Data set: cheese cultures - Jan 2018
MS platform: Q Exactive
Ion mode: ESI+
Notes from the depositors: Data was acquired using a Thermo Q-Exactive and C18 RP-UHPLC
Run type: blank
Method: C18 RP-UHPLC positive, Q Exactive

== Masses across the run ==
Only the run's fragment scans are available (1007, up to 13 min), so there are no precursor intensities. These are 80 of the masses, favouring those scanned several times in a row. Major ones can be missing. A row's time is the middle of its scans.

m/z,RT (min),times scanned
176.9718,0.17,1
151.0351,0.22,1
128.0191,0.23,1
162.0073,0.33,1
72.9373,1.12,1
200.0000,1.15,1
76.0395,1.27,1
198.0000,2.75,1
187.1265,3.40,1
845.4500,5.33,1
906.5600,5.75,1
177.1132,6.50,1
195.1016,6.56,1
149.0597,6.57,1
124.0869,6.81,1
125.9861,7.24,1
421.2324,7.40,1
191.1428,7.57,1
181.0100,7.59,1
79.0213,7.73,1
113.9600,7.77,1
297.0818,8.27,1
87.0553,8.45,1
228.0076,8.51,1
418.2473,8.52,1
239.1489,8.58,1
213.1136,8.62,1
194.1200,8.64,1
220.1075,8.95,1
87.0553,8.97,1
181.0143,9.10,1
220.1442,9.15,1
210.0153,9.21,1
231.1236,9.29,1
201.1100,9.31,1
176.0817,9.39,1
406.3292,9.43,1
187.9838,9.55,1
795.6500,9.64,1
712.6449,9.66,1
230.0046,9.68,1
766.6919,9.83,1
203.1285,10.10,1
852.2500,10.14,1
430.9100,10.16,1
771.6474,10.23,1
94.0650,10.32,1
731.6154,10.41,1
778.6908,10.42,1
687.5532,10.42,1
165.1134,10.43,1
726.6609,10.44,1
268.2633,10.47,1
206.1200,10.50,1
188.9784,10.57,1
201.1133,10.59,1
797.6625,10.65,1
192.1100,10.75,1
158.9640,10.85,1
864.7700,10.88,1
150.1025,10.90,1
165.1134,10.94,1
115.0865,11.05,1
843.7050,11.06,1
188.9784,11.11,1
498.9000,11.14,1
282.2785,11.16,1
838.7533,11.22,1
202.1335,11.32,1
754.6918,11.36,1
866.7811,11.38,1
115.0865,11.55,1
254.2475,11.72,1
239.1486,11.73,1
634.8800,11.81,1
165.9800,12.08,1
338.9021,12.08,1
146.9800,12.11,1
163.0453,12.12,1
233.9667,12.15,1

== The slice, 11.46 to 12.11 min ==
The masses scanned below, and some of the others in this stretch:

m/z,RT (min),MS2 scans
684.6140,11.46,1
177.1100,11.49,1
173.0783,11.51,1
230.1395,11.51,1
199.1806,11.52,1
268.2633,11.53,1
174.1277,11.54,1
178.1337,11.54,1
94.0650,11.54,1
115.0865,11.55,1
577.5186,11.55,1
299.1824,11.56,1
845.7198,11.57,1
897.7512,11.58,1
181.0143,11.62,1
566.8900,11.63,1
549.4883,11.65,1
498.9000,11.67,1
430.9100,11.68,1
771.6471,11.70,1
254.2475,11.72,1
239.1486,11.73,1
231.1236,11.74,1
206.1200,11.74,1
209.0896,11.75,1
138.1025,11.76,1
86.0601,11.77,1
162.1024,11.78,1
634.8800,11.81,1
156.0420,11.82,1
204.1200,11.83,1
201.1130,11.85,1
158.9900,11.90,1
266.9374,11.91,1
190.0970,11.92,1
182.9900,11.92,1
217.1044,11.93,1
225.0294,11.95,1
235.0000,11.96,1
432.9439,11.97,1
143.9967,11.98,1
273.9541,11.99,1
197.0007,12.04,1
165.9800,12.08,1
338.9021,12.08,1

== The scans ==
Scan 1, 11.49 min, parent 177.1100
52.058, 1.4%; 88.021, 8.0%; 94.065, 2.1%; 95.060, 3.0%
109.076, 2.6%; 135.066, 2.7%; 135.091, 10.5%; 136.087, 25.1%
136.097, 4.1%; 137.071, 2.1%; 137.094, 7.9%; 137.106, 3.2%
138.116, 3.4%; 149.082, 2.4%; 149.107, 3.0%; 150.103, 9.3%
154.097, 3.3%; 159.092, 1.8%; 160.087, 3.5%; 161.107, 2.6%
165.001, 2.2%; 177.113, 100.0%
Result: Fragments with one fitting formula: 109.076 C6H9N2+, 95.060 C5H7N2+, 94.065 C6H8N+.

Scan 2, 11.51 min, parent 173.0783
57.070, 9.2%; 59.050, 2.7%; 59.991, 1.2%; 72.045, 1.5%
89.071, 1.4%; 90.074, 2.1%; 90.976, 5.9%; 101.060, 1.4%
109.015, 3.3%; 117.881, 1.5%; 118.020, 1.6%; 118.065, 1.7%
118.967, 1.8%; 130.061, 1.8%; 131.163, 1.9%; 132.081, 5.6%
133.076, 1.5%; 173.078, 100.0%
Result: Tentative composition C6H14NaO4+.

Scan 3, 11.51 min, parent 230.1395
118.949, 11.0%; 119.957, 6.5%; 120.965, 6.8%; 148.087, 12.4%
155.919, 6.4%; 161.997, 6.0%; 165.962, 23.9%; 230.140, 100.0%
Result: Tentative composition C12H16N5+. A better scan would help confirm this.

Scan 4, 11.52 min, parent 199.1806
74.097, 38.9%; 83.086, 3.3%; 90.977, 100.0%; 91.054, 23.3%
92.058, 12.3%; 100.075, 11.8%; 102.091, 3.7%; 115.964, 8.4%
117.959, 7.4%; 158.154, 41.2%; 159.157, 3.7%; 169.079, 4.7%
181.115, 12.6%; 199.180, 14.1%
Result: Tentative composition C11H23N2O+.

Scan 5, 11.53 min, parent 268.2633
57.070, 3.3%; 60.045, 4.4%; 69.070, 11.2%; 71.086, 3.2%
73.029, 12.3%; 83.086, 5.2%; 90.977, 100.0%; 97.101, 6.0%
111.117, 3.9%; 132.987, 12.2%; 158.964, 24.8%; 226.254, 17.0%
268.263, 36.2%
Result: Tentative composition C17H34NO+. A better scan would help confirm this. Much of the strong signal is not assigned to this ion.

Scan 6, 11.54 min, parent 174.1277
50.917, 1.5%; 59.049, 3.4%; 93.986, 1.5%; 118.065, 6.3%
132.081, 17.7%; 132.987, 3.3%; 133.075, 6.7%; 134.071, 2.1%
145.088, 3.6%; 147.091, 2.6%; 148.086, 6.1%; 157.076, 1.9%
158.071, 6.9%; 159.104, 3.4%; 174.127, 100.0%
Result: Tentatively 2,2,4-Trimethyl-1,2-dihydroquinoline, CC1=CC(C)(C)Nc2ccccc21 (C12H15N, [M+H]+).

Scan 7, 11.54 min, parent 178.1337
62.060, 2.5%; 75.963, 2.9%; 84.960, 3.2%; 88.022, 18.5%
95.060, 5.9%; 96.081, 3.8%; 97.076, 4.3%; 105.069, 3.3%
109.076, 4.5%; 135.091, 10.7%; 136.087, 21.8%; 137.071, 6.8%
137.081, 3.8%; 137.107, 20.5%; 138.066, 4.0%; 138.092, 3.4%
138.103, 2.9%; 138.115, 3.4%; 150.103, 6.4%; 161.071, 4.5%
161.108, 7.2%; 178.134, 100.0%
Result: Tentative composition C10H16N3+. Estimated probability 0.78.
Peak assignments:
178.134: C10H16N3+ (precursor)
161.108: C10H13N2+ (loss of NH3)
150.103: C8H12N3+ (loss of C2H4)
138.103: C7H12N3+ (loss of C3H4)
137.107: C8H13N2+ (loss of C2H3N)
136.087: C7H10N3+ (loss of C3H6)
135.091: C8H11N2+ (loss of C2H5N)
109.076: C6H9N2+ (loss of C4H7N)
105.069: C8H9+ (loss of C2H7N3)
97.076: C5H9N2+ (loss of C5H7N)
96.081: C6H10N+ (loss of C4H6N2)
95.060: C5H7N2+ (loss of C5H9N)

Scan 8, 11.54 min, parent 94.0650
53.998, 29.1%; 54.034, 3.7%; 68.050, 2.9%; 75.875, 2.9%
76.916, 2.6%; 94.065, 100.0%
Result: Tentative composition C6H8N+.

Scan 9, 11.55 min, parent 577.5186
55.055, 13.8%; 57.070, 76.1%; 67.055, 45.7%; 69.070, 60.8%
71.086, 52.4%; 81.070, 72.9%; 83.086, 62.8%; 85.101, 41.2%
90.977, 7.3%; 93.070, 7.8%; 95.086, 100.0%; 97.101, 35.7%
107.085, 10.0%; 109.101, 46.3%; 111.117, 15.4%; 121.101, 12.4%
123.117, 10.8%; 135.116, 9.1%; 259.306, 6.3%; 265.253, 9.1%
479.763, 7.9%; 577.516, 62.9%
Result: Tentative composition C37H69O4+.
Peak assignments:
577.516: C37H69O4+ (precursor)
265.253: C18H33O+
135.116: C10H15+
123.117: C9H15+
121.101: C9H13+
111.117: C8H15+
109.101: C8H13+
107.085: C8H11+
97.101: C7H13+
95.086: C7H11+
93.070: C7H9+
85.101: C6H13+
83.086: C6H11+
81.070: C6H9+
71.086: C5H11+
69.070: C5H9+
67.055: C5H7+
57.070: C4H9+
55.055: C4H7+

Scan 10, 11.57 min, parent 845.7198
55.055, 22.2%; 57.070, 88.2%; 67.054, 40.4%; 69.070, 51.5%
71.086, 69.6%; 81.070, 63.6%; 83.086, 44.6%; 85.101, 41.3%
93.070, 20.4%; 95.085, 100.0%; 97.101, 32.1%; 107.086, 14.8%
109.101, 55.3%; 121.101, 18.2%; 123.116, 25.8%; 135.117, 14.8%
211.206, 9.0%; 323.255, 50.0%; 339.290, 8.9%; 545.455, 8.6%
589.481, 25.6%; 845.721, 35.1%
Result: Tentative composition C51H98NaO7+. Another ion of the same compound would help confirm this. Estimated probability 0.81.
Peak assignments:
845.721: C51H98NaO7+ (precursor)
589.481: C35H66NaO5+
545.455: C33H62NaO4+
339.290: C21H39O3+
323.255: C18H36NaO3+
211.206: C14H27O+
135.117: C10H15+
123.116: C9H15+
121.101: C9H13+
109.101: C8H13+
107.086: C8H11+
97.101: C7H13+
95.085: C7H11+
93.070: C7H9+
85.101: C6H13+
83.086: C6H11+
81.070: C6H9+
71.086: C5H11+
69.070: C5H9+
67.054: C5H7+
57.070: C4H9+
55.055: C4H7+

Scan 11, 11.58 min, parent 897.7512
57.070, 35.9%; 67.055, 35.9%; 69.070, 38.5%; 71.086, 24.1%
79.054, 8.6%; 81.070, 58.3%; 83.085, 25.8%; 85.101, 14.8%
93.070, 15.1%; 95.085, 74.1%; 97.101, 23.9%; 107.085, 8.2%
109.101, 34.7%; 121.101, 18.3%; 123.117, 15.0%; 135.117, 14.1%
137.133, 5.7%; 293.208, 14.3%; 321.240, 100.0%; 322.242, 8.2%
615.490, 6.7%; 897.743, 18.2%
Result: Tentative composition C55H102NaO7+.
Peak assignments:
897.743: C55H102NaO7+ (precursor)
321.240: C18H34NaO3+
293.208: C16H30NaO3+
137.133: C10H17+
135.117: C10H15+
123.117: C9H15+
121.101: C9H13+
109.101: C8H13+
107.085: C8H11+
97.101: C7H13+
95.085: C7H11+
93.070: C7H9+
85.101: C6H13+
83.085: C6H11+
81.070: C6H9+
79.054: C6H7+
71.086: C5H11+
69.070: C5H9+
67.055: C5H7+
57.070: C4H9+

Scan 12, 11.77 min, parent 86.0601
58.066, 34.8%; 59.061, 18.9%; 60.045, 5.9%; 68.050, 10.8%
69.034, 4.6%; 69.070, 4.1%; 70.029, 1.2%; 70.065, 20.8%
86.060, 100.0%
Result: Likely formula C4H7NO ([M+H]+, ion C4H8NO+). Estimated probability 0.96.
Chance of each structure for C4H7NO [M+H]+:
3-iminobutan-2-one, CC(=N)C(C)=O 4%
2-Methyl-2-oxazoline, CC1=NCCO1 4%
Methacrylamide, C=C(C)C(N)=O 4%
none of these 88%
Peak assignments:
86.060: C4H8NO+ (precursor)
69.034: C4H5O+ (loss of NH3)
68.050: C4H6N+ (loss of H2O)
60.045: C2H6NO+ (loss of C2H2)
58.066: C3H8N+ (loss of CO)

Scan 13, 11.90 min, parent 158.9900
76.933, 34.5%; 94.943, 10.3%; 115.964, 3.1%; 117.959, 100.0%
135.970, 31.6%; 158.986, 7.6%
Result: Likely inorganic or metal-containing ion. Estimated probability 0.80.

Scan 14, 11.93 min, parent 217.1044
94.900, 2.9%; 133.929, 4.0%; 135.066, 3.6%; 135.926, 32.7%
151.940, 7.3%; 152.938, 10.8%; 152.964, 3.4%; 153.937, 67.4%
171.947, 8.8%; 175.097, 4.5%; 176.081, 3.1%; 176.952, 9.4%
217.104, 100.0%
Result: Likely inorganic or metal-containing ion. A better scan would help confirm this. Estimated probability 0.78.

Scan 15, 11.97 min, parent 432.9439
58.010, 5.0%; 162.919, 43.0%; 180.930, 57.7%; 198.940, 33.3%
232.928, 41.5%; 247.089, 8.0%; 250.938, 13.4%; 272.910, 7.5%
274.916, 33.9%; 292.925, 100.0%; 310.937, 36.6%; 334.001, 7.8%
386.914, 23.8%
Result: Likely inorganic or metal-containing ion. Estimated probability 0.65.

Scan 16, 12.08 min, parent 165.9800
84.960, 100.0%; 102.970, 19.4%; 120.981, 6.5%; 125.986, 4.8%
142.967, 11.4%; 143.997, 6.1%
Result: Likely inorganic or metal-containing ion. Estimated probability 0.80.

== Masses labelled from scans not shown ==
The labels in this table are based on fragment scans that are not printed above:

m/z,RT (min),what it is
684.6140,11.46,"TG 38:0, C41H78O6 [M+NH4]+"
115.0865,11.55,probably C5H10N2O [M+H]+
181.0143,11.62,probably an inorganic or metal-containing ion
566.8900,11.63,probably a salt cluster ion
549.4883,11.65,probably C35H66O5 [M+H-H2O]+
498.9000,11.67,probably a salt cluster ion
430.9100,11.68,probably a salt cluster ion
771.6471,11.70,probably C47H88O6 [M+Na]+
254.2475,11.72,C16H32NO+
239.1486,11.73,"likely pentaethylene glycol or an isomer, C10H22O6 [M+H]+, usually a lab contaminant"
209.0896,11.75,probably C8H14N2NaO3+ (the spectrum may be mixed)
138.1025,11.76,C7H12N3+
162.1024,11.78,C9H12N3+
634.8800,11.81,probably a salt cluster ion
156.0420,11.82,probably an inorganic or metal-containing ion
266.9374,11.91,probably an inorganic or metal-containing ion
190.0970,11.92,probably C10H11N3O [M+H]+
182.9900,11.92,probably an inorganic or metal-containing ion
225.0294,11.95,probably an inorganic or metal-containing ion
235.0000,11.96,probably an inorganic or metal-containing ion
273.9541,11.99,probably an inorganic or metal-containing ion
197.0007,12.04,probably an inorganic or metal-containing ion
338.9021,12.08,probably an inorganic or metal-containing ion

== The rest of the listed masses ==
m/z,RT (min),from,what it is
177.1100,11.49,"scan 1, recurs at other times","unknown (perhaps background, or a peak's tail)"
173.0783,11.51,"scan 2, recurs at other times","tentatively C6H14NaO4+ (perhaps background, or a peak's tail)"
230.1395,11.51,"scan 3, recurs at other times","tentatively C12H16N5+ (perhaps background, or a peak's tail)"
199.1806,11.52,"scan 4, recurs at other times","tentatively C11H23N2O+ (perhaps background, or a peak's tail)"
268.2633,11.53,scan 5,tentatively C17H34NO+ (the spectrum may be mixed)
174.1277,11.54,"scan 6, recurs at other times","tentatively 2,2,4-Trimethyl-1,2-dihydroquinoline, C12H15N [M+H]+, usually a lab contaminant (perhaps background, or a peak's tail)"
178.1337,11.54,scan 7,tentatively C10H16N3+
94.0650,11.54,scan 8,tentatively C6H8N+
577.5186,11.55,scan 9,tentatively C37H69O4+
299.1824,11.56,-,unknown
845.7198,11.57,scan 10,tentatively C51H98NaO7+
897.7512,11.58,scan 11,tentatively C55H102NaO7+
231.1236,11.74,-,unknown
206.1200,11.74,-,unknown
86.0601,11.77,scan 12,probably C4H7NO [M+H]+
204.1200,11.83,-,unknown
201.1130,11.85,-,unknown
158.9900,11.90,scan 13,probably an inorganic or metal-containing ion
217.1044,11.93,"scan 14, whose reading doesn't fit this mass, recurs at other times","unknown (perhaps background, or a peak's tail)"
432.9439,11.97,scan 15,probably an inorganic or metal-containing ion
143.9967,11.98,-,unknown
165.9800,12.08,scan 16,probably an inorganic or metal-containing ion